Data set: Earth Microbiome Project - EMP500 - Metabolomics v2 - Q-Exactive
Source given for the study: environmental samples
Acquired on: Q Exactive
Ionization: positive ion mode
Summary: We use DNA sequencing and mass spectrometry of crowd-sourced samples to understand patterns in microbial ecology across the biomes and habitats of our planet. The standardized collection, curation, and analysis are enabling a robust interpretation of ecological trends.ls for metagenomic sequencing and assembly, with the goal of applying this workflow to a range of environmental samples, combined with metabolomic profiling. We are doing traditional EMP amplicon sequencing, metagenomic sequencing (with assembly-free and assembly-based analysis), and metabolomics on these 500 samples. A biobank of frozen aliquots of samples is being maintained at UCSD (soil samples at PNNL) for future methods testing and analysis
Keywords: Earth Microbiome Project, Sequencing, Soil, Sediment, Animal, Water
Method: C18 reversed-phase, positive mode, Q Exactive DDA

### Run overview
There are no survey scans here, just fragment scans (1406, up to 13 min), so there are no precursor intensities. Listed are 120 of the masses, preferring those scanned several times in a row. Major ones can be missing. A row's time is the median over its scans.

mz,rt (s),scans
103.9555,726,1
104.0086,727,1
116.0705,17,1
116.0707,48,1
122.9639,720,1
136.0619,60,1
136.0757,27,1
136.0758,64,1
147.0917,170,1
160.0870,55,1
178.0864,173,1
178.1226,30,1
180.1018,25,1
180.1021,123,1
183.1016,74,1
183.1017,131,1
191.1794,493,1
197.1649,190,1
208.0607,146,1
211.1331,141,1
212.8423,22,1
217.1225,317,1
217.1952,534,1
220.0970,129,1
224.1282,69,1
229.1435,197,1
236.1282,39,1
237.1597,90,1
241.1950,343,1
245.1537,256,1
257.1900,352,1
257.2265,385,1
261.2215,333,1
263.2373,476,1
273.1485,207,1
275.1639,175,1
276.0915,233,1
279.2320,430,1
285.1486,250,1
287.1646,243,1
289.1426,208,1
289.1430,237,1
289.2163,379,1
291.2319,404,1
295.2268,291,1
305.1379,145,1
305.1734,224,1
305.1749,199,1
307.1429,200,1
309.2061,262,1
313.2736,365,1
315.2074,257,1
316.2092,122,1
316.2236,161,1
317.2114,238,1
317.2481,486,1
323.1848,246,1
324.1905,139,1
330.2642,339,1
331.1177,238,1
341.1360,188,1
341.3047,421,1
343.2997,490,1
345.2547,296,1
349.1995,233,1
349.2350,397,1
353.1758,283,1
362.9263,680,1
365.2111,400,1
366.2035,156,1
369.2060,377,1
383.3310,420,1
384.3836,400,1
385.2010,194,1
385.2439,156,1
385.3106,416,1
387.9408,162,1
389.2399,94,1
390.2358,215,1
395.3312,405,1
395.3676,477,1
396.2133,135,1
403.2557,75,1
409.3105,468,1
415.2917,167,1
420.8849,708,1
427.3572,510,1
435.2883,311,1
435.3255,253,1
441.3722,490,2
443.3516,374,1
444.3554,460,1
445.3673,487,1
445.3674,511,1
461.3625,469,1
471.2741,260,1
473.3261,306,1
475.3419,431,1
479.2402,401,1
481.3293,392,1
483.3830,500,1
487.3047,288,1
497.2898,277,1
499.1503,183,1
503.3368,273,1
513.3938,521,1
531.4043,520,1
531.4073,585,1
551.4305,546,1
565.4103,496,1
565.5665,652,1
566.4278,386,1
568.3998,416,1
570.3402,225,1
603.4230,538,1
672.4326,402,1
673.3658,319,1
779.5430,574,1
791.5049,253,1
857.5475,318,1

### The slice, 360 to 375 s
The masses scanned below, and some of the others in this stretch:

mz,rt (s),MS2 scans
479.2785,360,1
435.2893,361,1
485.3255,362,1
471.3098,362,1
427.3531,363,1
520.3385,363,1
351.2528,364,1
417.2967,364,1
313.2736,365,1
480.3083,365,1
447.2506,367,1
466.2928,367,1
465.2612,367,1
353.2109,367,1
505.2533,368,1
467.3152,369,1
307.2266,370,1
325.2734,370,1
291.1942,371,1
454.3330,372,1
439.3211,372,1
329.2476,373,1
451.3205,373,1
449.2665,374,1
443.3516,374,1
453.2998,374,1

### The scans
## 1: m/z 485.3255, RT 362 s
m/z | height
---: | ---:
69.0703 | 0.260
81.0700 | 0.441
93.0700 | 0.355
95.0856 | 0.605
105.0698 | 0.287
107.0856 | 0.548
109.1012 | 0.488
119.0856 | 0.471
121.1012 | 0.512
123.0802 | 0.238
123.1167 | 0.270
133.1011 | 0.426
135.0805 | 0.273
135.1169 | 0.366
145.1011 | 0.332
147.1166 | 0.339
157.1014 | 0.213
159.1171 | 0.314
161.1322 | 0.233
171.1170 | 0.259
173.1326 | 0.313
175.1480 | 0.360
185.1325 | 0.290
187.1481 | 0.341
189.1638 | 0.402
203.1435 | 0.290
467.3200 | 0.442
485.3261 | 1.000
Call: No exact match. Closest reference: a known compound, CC1(C(=O)O)CCC2(C)CCC3(C)C(=C2C1)CC(=O)C1C2(C)CCC(=O)C(C)(C)C2CCC13C ([M+H]+ 469.3312), shifted by +15.9949 (+O). 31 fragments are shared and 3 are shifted. Formula C30H44O5, [M+H]+. Suggests an extra oxygen (hydroxylated or oxidized form). The formula is firmer than the structure.
Assigned peaks: 69.0703 C5H9+ | 81.0700 C6H9+ | 93.0700 C7H9+ | 95.0856 C7H11+ | 105.0698 C8H9+ | 107.0856 C8H11+ | 109.1012 C8H13+ | 119.0856 C9H11+ | 123.0802 C8H11O+ | 135.0805 C9H11O+ | 157.1014 C12H13+ | 171.1170 C13H15+ | 175.1480 C13H19+ | 187.1481 C14H19+ | 189.1638 C14H21+ | 203.1435 C14H19O+ | 485.3261 C30H45O5+ (precursor)

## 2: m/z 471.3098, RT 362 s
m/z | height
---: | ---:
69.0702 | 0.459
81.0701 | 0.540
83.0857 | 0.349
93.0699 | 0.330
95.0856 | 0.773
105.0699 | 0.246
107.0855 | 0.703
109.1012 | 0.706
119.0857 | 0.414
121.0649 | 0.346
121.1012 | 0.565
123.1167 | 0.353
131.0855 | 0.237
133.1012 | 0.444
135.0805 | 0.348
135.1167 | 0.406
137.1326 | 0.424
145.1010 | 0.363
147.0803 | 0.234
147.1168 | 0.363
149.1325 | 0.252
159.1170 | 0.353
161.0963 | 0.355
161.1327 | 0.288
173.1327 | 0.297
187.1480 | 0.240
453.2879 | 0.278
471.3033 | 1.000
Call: Ranked ion formulas (unconfirmed): C29H43O5+ 0.64. If C29H43O5+: peaks explained: 187.1480 C14H19+, 161.0963 C11H13O+, 149.1325 C11H17+, 147.0803 C10H11O+, 137.1326 C10H17+, 135.0805 C9H11O+, 131.0855 C10H11+, 121.0649 C8H9O+, 119.0857 C9H11+, 109.1012 C8H13+, 107.0855 C8H11+, 105.0699 C8H9+, 95.0856 C7H11+, 93.0699 C7H9+, 83.0857 C6H11+, 81.0701 C6H9+, 69.0702 C5H9+.

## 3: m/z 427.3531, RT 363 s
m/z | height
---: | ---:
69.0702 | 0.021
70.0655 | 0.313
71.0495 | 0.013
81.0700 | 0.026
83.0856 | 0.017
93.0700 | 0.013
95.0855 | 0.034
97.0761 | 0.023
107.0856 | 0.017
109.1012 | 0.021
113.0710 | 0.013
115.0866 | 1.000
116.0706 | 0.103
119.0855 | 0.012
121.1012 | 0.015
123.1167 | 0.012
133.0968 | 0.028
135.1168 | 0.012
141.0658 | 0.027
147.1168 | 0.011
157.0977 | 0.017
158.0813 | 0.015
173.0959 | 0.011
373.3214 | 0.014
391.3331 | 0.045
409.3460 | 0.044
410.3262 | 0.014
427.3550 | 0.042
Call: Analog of FA 16:1 amide of ornithine; mass difference +58.0419, +C3H6O. (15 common, 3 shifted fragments) Formula C24H46N2O4, [M+H]+.
Assigned peaks: 69.0702 C5H9+ | 70.0655 C4H8N+ | 71.0495 C4H7O+ | 81.0700 C6H9+ | 83.0856 C6H11+ | 93.0700 C7H9+ | 95.0855 C7H11+ | 97.0761 C5H9N2+ | 107.0856 C8H11+ | 109.1012 C8H13+ | 115.0866 C5H11N2O+ | 116.0706 C5H10NO2+ | 119.0855 C9H11+ | 157.0977 C7H13N2O2+ | 391.3331 C24H43N2O2+ (loss of 2 H2O) | 410.3262 C24H44NO4+ (loss of NH3) | 427.3550 C24H47N2O4+ (precursor)

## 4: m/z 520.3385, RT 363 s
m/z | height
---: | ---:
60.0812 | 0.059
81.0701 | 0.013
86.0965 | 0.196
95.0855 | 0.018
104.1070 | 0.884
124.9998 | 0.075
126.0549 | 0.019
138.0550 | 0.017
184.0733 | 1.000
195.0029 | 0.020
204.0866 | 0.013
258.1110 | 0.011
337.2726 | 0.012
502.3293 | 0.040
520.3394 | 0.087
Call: LPC 18:2, C26H50NO7P, [M+H]+; lysophosphatidylcholine by its class-specific fragments. Double-bond position and branching are not determined.
Assigned peaks: 60.0812 C3H10N+ | 86.0965 C5H12N+ | 104.1070 C5H14NO+ | 124.9998 C2H6O4P+ | 184.0733 C5H15NO4P+ | 520.3394 C26H51NO7P+ (precursor)

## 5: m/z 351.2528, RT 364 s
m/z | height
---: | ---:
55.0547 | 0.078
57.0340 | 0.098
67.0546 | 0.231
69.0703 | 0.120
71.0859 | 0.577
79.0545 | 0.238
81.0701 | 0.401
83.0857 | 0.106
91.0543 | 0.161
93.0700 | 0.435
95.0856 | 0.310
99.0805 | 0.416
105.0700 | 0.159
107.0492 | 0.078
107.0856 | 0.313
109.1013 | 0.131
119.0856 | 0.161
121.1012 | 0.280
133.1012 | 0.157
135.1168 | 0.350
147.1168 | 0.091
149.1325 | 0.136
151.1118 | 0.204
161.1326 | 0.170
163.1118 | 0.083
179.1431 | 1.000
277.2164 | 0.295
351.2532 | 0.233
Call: The ion is C21H35O4+.
Assigned peaks: 55.0547 C4H7+ | 57.0340 C3H5O+ | 67.0546 C5H7+ | 69.0703 C5H9+ | 71.0859 C5H11+ | 79.0545 C6H7+ | 81.0701 C6H9+ | 83.0857 C6H11+ | 91.0543 C7H7+ | 93.0700 C7H9+ | 95.0856 C7H11+ | 99.0805 C6H11O+ | 105.0700 C8H9+ | 107.0492 C7H7O+ | 107.0856 C8H11+ | 109.1013 C8H13+ | 119.0856 C9H11+ | 149.1325 C11H17+ | 151.1118 C10H15O+ | 163.1118 C11H15O+ (loss of C10H20O3) | 179.1431 C12H19O+ (loss of C9H16O3) | 277.2164 C18H29O2+ (loss of C3H6O2) | 351.2532 C21H35O4+ (precursor)

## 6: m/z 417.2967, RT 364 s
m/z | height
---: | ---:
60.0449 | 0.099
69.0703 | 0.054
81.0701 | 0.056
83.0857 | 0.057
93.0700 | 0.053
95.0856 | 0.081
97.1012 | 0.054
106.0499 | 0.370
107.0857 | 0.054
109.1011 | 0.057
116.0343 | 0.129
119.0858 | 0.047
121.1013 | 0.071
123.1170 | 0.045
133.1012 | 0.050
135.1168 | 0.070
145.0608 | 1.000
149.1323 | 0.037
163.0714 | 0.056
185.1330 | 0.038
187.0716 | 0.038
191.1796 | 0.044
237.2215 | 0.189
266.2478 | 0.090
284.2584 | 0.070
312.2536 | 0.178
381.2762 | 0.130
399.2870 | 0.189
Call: Likely formula C21H40N2O6 ([M+H]+, ion C21H41N2O6+). Class: Carboxylic acids and derivatives.
Assigned peaks: 60.0449 C2H6NO+ | 69.0703 C5H9+ | 81.0701 C6H9+ | 83.0857 C6H11+ | 93.0700 C7H9+ | 95.0856 C7H11+ | 97.1012 C7H13+ | 106.0499 C3H8NO3+ | 107.0857 C8H11+ | 109.1011 C8H13+ | 116.0343 C4H6NO3+ | 119.0858 C9H11+ | 145.0608 C5H9N2O3+ | 163.0714 C5H11N2O4+ | 191.1796 C14H23+ | 237.2215 C16H29O+ (loss of C5H12N2O5) | 266.2478 C17H32NO+ (loss of C4H9NO5) | 284.2584 C17H34NO2+ (loss of C4H7NO4) | 312.2536 C18H34NO3+ (loss of C3H7NO3) | 381.2762 C21H37N2O4+ (loss of 2 H2O)
Structure candidates for C21H40N2O6 [M+H]+, most likely first: CCCCCCCCCCCCCC(O)CC(=O)NCC(=O)NC(CO)C(=O)O (in silico) (0.15) | CC(C)CCCCCCCCCCC(O)CC(=O)NCC(=O)NC(CO)C(=O)O (in silico) (0.06) | none of these (0.79)

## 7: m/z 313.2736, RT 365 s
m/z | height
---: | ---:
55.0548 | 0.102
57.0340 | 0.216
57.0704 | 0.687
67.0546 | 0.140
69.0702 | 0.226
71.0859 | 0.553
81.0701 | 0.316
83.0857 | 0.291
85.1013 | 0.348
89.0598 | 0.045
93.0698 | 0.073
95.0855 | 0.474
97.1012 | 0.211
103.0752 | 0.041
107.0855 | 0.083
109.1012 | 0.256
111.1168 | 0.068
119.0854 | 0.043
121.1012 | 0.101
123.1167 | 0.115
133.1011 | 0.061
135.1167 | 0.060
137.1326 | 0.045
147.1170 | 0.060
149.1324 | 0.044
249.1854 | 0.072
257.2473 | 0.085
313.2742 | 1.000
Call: The ion is C19H37O3+. Class: Glycerolipids.
Assigned peaks: 55.0548 C4H7+ | 57.0340 C3H5O+ | 57.0704 C4H9+ | 67.0546 C5H7+ | 69.0702 C5H9+ | 71.0859 C5H11+ | 81.0701 C6H9+ | 83.0857 C6H11+ | 85.1013 C6H13+ | 93.0698 C7H9+ | 95.0855 C7H11+ | 97.1012 C7H13+ | 103.0752 C5H11O2+ | 107.0855 C8H11+ | 109.1012 C8H13+ | 111.1168 C8H15+ | 119.0854 C9H11+ | 137.1326 C10H17+ (loss of C9H20O3) | 149.1324 C11H17+ | 257.2473 C16H33O2+ (loss of C3H4O) | 313.2742 C19H37O3+ (precursor)

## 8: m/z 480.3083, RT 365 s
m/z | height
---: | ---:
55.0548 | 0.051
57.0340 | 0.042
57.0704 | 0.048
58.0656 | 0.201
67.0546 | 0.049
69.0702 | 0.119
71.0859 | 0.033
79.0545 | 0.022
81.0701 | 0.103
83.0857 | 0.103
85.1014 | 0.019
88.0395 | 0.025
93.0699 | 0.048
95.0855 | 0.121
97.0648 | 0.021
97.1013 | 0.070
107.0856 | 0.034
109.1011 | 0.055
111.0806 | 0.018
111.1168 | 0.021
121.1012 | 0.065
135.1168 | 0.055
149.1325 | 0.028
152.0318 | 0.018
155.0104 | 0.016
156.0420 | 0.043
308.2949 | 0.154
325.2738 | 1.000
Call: Likely formula C23H46NO7P ([M+H]+, ion C23H47NO7P+). Class: Glycerophospholipids.
Assigned peaks: 55.0548 C4H7+ | 57.0340 C3H5O+ | 57.0704 C4H9+ | 58.0656 C3H8N+ | 67.0546 C5H7+ | 69.0702 C5H9+ | 81.0701 C6H9+ | 83.0857 C6H11+ | 93.0699 C7H9+ | 95.0855 C7H11+ | 97.1013 C7H13+ | 109.1011 C8H13+ | 156.0420 C3H11NO4P+ | 308.2949 C20H38NO+ (loss of C3H9O6P) | 325.2738 C20H37O3+ (loss of C3H10NO4P)
Structure candidates for C23H46NO7P [M+H]+, most likely first: CCCCCCCC=CCCCCCCCC(=O)OCC(O)COP(=O)(O)OCCNC (in silico) (0.11) | CCCCCCC1CC1CCCCCCCC(=O)OCC(O)COP(=O)(O)OCCNC (in silico) (0.03) | none of these (0.86)

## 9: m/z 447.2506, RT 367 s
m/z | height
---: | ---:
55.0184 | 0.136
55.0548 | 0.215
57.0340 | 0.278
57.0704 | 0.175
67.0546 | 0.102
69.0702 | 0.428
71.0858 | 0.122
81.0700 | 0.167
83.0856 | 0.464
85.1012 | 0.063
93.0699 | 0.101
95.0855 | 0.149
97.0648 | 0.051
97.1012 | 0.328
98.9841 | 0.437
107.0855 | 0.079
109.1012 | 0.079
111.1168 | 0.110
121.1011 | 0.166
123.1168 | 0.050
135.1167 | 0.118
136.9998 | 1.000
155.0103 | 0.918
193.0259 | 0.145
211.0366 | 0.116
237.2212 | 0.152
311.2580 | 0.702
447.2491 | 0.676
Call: Ion formula probably C22H40O7P+. Another ion of the same compound would help confirm this.
Assigned peaks: 55.0184 C3H3O+ | 55.0548 C4H7+ | 57.0340 C3H5O+ | 57.0704 C4H9+ | 67.0546 C5H7+ | 69.0702 C5H9+ | 71.0858 C5H11+ | 81.0700 C6H9+ | 83.0856 C6H11+ | 85.1012 C6H13+ | 93.0699 C7H9+ | 95.0855 C7H11+ | 97.0648 C6H9O+ | 97.1012 C7H13+ | 98.9841 H4O4P+ | 107.0855 C8H11+ | 109.1012 C8H13+ | 111.1168 C8H15+ | 136.9998 C3H6O4P+ | 155.0103 C3H8O5P+ | 193.0259 C6H10O5P+ | 211.0366 C6H12O6P+ | 237.2212 C16H29O+ | 311.2580 C19H35O3+ (loss of C3H5O4P) | 447.2491 C22H40O7P+ (precursor)

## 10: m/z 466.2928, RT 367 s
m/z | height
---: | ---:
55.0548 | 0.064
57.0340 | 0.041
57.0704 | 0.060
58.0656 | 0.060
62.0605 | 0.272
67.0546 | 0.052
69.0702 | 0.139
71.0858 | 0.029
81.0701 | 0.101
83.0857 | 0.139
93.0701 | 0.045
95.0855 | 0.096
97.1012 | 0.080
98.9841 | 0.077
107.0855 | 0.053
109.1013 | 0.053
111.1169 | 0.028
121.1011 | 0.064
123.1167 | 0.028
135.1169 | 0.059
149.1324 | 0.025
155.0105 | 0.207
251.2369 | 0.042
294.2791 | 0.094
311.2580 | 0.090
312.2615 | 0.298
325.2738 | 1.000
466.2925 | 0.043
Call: Level 3: LPE 17:1 | C22H44NO7P | [M+H]+. The chain is known only by its carbons and double bonds.
Assigned peaks: 55.0548 C4H7+ | 57.0340 C3H5O+ | 57.0704 C4H9+ | 58.0656 C3H8N+ | 62.0605 C2H8NO+ | 67.0546 C5H7+ | 69.0702 C5H9+ | 81.0701 C6H9+ | 83.0857 C6H11+ | 93.0701 C7H9+ | 95.0855 C7H11+ | 97.1012 C7H13+ | 98.9841 H4O4P+ | 107.0855 C8H11+ | 109.1013 C8H13+ | 155.0105 C3H8O5P+ | 251.2369 C17H31O+ | 294.2791 C19H36NO+ (loss of C3H9O6P) | 311.2580 C19H35O3+ (loss of C3H10NO4P) | 325.2738 C20H37O3+ (loss of C2H8NO4P) | 466.2925 C22H45NO7P+ (precursor)

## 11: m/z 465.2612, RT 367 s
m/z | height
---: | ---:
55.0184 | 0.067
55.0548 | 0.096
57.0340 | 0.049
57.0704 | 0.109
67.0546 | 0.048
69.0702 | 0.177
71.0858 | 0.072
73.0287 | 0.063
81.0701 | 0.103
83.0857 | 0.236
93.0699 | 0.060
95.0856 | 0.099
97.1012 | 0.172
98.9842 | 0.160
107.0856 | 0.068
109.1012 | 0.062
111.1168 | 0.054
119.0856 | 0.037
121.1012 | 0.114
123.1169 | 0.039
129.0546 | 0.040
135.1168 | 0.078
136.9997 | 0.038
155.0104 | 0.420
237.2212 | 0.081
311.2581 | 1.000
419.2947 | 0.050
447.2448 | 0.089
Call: Ion formula probably C22H42O8P+.
Assigned peaks: 55.0184 C3H3O+ | 55.0548 C4H7+ | 57.0340 C3H5O+ | 57.0704 C4H9+ | 67.0546 C5H7+ | 69.0702 C5H9+ | 71.0858 C5H11+ | 73.0287 C3H5O2+ | 81.0701 C6H9+ | 83.0857 C6H11+ | 93.0699 C7H9+ | 95.0856 C7H11+ | 97.1012 C7H13+ | 98.9842 H4O4P+ | 107.0856 C8H11+ | 109.1012 C8H13+ | 111.1168 C8H15+ | 155.0104 C3H8O5P+ | 237.2212 C16H29O+ | 311.2581 C19H35O3+ (loss of C3H7O5P)

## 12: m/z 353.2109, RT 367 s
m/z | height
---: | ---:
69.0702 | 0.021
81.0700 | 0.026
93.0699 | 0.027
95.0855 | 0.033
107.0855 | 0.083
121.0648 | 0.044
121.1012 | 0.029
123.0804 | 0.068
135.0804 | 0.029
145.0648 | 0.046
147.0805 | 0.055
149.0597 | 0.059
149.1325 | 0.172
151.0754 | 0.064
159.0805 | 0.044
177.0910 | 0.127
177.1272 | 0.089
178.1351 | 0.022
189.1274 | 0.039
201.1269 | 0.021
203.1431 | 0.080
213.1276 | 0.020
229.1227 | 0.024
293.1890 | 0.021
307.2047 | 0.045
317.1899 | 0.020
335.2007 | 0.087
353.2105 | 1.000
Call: The ion is C23H29O3+.
Assigned peaks: 69.0702 C5H9+ | 81.0700 C6H9+ | 93.0699 C7H9+ | 95.0855 C7H11+ | 107.0855 C8H11+ | 121.0648 C8H9O+ | 123.0804 C8H11O+ | 135.0804 C9H11O+ | 145.0648 C10H9O+ | 147.0805 C10H11O+ | 149.0597 C9H9O2+ | 149.1325 C11H17+ | 151.0754 C9H11O2+ | 159.0805 C11H11O+ (loss of C12H18O2) | 177.0910 C11H13O2+ (loss of C12H16O) | 177.1272 C12H17O+ (loss of C11H12O2) | 178.1351 C12H18O+• | 189.1274 C13H17O+ (loss of C10H12O2) | 201.1269 C14H17O+ (loss of C9H12O2) | 203.1431 C14H19O+ (loss of C9H10O2) | 213.1276 C15H17O+ (loss of C8H12O2) | 229.1227 C15H17O2+ (loss of C8H12O) | 307.2047 C22H27O+ (loss of CH2O2) | 317.1899 C23H25O+ (loss of 2 H2O) | 335.2007 C23H27O2+ (loss of H2O) | 353.2105 C23H29O3+ (precursor)

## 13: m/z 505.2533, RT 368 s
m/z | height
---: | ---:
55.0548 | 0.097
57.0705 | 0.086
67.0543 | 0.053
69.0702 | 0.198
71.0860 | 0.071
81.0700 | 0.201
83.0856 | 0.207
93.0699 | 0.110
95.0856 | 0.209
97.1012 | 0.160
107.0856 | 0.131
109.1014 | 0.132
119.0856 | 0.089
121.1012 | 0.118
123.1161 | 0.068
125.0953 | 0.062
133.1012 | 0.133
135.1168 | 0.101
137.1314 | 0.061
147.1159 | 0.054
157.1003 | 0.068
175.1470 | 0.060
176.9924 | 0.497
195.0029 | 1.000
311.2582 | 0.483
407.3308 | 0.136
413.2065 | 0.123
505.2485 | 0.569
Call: Ranked ion formulas (unconfirmed): C22H43NaO9P+ 0.46. Small ions: 119.0856 C9H11+, 109.1014 C8H13+, 107.0856 C8H11+, 97.1012 C7H13+, 95.0856 C7H11+, 93.0699 C7H9+, 83.0856 C6H11+, 81.0700 C6H9+, 71.0860 C5H11+, 69.0702 C5H9+, 67.0543 C5H7+, 57.0705 C4H9+.

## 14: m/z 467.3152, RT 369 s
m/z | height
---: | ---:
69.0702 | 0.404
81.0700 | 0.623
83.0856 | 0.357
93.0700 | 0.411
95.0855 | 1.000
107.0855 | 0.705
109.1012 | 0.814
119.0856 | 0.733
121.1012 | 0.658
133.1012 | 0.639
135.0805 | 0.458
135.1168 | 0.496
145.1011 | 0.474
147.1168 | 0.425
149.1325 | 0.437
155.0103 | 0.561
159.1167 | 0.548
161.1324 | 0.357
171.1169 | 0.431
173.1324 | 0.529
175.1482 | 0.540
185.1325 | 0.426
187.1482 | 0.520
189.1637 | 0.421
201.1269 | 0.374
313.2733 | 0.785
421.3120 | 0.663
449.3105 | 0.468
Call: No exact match. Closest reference: enoxolone, CC1(C(=O)O)CCC2(C)CCC3(C)C(=CC(=O)C4C5(C)CCC(O)C(C)(C)C5CCC43C)C2C1 ([M+H-H2O]+ 453.3363), shifted by +13.9793 (+O -H2). 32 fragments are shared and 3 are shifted. Ion formula C30H43O4+. Most simply CH2 oxidized to a carbonyl, position undetermined. The scaffold is a hypothesis.
Assigned peaks: 69.0702 C5H9+ | 81.0700 C6H9+ | 83.0856 C6H11+ | 93.0700 C7H9+ | 95.0855 C7H11+ | 107.0855 C8H11+ | 109.1012 C8H13+ | 119.0856 C9H11+ | 135.0805 C9H11O+ | 149.1325 C11H17+ | 171.1169 C13H15+ | 175.1482 C13H19+ | 185.1325 C14H17+ | 187.1482 C14H19+ | 189.1637 C14H21+ | 201.1269 C14H17O+

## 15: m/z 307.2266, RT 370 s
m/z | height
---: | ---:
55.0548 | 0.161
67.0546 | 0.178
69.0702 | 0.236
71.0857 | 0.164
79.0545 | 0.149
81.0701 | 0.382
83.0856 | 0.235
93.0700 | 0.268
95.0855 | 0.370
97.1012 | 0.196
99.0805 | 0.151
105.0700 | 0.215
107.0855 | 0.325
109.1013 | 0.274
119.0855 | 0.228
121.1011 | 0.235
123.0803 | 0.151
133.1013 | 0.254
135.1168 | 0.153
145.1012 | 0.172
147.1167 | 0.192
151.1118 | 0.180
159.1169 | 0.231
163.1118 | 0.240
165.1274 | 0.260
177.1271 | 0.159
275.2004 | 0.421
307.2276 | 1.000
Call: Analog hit: FA 18:3;O2 | [M+H-H2O]+ | delta +14.0157 | +CH2. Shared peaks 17, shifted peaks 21. That gives C19H31O3+. Probably one more CH2 (methylated form or homolog); the site is not known. Treat the relationship as a lead only.
Assigned peaks: 55.0548 C4H7+ | 67.0546 C5H7+ | 69.0702 C5H9+ | 79.0545 C6H7+ | 81.0701 C6H9+ | 83.0856 C6H11+ | 93.0700 C7H9+ | 95.0855 C7H11+ | 97.1012 C7H13+ | 99.0805 C6H11O+ | 105.0700 C8H9+ | 107.0855 C8H11+ | 109.1013 C8H13+ (loss of C11H18O3) | 119.0855 C9H11+ (loss of C10H20O3) | 123.0803 C8H11O+ (loss of C11H20O2) | 151.1118 C10H15O+ (loss of C9H16O2) | 163.1118 C11H15O+ (loss of C8H16O2) | 165.1274 C11H17O+ (loss of C8H14O2) | 177.1271 C12H17O+ (loss of C7H14O2) | 275.2004 C18H27O2+ (loss of CH4O) | 307.2276 C19H31O3+ (precursor)

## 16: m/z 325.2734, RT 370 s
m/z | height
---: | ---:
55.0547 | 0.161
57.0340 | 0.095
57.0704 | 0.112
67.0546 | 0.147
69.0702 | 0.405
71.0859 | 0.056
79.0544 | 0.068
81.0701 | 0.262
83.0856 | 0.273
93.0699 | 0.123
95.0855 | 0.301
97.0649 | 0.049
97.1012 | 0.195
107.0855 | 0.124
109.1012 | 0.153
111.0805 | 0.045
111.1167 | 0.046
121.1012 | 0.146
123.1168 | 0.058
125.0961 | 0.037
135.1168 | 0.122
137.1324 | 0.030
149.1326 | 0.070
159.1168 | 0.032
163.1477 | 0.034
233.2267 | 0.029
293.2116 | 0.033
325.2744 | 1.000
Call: The ion is C20H37O3+. Class: Glycerolipids. Possibly formed in the source.
Assigned peaks: 55.0547 C4H7+ | 57.0340 C3H5O+ | 57.0704 C4H9+ | 67.0546 C5H7+ | 69.0702 C5H9+ | 71.0859 C5H11+ | 79.0544 C6H7+ | 81.0701 C6H9+ | 83.0856 C6H11+ | 93.0699 C7H9+ | 95.0855 C7H11+ | 97.0649 C6H9O+ | 97.1012 C7H13+ | 107.0855 C8H11+ | 109.1012 C8H13+ | 111.0805 C7H11O+ | 111.1167 C8H15+ | 125.0961 C8H13O+ | 137.1324 C10H17+ (loss of C10H20O3) | 149.1326 C11H17+ (loss of C9H20O3) | 163.1477 C12H19+ (loss of C8H18O3) | 233.2267 C17H29+ (loss of C3H8O3) | 325.2744 C20H37O3+ (precursor)

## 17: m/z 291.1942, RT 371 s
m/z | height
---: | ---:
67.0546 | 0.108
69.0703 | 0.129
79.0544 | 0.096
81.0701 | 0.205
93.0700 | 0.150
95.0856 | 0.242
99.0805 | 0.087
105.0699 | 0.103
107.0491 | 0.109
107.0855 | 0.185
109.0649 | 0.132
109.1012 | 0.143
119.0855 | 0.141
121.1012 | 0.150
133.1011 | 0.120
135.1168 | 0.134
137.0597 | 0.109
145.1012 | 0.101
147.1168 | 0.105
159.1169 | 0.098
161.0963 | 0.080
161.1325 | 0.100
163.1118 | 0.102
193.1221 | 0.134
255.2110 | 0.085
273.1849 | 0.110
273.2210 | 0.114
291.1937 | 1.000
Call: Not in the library, but it fragments like FA 18:4 offset by +13.9793 = +O -H2. 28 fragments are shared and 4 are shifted. Formula C18H26O3, [M+H]+. The formula is firmer than the structure.
Assigned peaks: 67.0546 C5H7+ | 69.0703 C5H9+ | 79.0544 C6H7+ | 81.0701 C6H9+ | 93.0700 C7H9+ (loss of C11H18O3) | 95.0856 C7H11+ (loss of C11H16O3) | 99.0805 C6H11O+ (loss of C12H16O2) | 105.0699 C8H9+ (loss of C10H18O3) | 107.0491 C7H7O+ (loss of C11H20O2) | 107.0855 C8H11+ (loss of C10H16O3) | 109.0649 C7H9O+ (loss of C11H18O2) | 109.1012 C8H13+ (loss of C10H14O3) | 119.0855 C9H11+ (loss of C9H16O3) | 137.0597 C8H9O2+ (loss of C10H18O) | 161.0963 C11H13O+ (loss of C7H14O2) | 163.1118 C11H15O+ (loss of C7H12O2) | 193.1221 C12H17O2+ (loss of C6H10O) | 273.1849 C18H25O2+ (loss of H2O) | 291.1937 C18H27O3+ (precursor)

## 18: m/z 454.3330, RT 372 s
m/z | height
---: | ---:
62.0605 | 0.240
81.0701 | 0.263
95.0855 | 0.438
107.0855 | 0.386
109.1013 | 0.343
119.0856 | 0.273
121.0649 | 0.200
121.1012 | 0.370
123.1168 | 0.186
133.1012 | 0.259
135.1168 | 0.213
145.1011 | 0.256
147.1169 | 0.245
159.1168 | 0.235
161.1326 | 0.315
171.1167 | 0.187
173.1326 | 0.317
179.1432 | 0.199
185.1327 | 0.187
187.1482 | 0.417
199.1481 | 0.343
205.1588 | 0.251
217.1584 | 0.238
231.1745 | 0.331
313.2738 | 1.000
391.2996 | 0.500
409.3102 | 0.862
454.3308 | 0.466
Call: Ion formula probably C29H44NO3+.
Assigned peaks: 62.0605 C2H8NO+ | 81.0701 C6H9+ | 95.0855 C7H11+ | 107.0855 C8H11+ | 109.1013 C8H13+ | 119.0856 C9H11+ | 121.0649 C8H9O+ | 171.1167 C13H15+ | 179.1432 C12H19O+ | 185.1327 C14H17+ | 187.1482 C14H19+ | 199.1481 C15H19+ | 205.1588 C14H21O+ | 217.1584 C15H21O+ | 231.1745 C16H23O+ | 313.2738 C19H37O3+ (loss of C10H7N) | 391.2996 C28H39O+ (loss of CH5NO2) | 409.3102 C28H41O2+ (loss of CH3NO) | 454.3308 C29H44NO3+ (precursor)

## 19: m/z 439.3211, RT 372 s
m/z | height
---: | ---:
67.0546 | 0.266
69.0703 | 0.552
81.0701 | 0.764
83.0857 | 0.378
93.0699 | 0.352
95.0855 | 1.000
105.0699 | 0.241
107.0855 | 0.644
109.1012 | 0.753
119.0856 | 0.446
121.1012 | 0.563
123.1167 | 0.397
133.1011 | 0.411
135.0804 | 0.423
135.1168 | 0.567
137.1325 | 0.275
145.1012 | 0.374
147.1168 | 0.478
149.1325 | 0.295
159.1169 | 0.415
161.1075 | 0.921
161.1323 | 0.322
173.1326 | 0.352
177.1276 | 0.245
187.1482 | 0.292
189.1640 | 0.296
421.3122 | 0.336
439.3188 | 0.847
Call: Ion formula probably C29H43O3+.
Assigned peaks: 67.0546 C5H7+ | 69.0703 C5H9+ | 81.0701 C6H9+ | 83.0857 C6H11+ | 93.0699 C7H9+ | 95.0855 C7H11+ | 105.0699 C8H9+ | 107.0855 C8H11+ | 109.1012 C8H13+ | 119.0856 C9H11+ | 135.0804 C9H11O+ | 137.1325 C10H17+ | 149.1325 C11H17+ | 177.1276 C12H17O+ | 187.1482 C14H19+ | 189.1640 C14H21+ | 439.3188 C29H43O3+ (precursor)

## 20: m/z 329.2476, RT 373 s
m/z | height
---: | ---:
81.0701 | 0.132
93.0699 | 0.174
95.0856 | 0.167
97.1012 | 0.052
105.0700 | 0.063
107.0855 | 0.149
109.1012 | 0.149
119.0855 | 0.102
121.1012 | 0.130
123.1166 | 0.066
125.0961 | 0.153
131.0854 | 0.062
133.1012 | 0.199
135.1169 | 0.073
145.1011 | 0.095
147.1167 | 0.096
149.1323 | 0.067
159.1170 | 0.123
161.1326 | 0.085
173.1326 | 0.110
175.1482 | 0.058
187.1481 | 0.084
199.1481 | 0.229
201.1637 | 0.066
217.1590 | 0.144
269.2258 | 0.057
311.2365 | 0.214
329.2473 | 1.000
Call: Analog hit: Androsterone | CC12CCC3C(CCC4CC(O)CCC43C)C1CCC2=O | [M+H-H2O]+ | delta +56.0262 | +C3H4O. (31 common, 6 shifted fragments) Ion formula C22H33O2+. The link is tentative.
Assigned peaks: 81.0701 C6H9+ | 93.0699 C7H9+ | 95.0856 C7H11+ | 105.0700 C8H9+ | 107.0855 C8H11+ | 109.1012 C8H13+ | 119.0855 C9H11+ | 125.0961 C8H13O+ | 131.0854 C10H11+ (loss of C12H22O2) | 149.1323 C11H17+ (loss of C11H16O2) | 175.1482 C13H19+ (loss of C9H14O2) | 187.1481 C14H19+ (loss of C8H14O2) | 199.1481 C15H19+ (loss of C7H14O2) | 201.1637 C15H21+ (loss of C7H12O2) | 217.1590 C15H21O+ (loss of C7H12O) | 311.2365 C22H31O+ (loss of H2O) | 329.2473 C22H33O2+ (precursor)

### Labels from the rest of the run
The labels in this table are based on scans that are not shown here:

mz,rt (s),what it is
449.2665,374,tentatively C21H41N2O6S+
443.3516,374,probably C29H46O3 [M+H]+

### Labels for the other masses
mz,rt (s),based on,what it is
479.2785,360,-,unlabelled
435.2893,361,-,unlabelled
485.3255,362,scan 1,probably C30H44O5 [M+H]+
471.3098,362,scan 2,unlabelled
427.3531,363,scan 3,probably C24H46N2O4 [M+H]+
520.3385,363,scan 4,"LPC 18:2, C26H50NO7P [M+H]+"
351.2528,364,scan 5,C21H35O4+
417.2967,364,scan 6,probably C21H40N2O6 [M+H]+
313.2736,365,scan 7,C19H37O3+
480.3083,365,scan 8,probably C23H46NO7P [M+H]+
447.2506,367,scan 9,tentatively C22H40O7P+
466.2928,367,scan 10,"LPE 17:1, C22H44NO7P [M+H]+"
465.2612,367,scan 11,tentatively C22H42O8P+
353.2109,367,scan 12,C23H29O3+
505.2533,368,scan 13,unlabelled
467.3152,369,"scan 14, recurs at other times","C30H43O4+ (perhaps background, or a peak's tail)"
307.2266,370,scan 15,C19H31O3+
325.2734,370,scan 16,C20H37O3+
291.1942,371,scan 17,probably C18H26O3 [M+H]+
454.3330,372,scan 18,tentatively C29H44NO3+
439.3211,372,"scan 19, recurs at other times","tentatively C29H43O3+ (perhaps background, or a peak's tail)"
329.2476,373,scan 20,C22H33O2+
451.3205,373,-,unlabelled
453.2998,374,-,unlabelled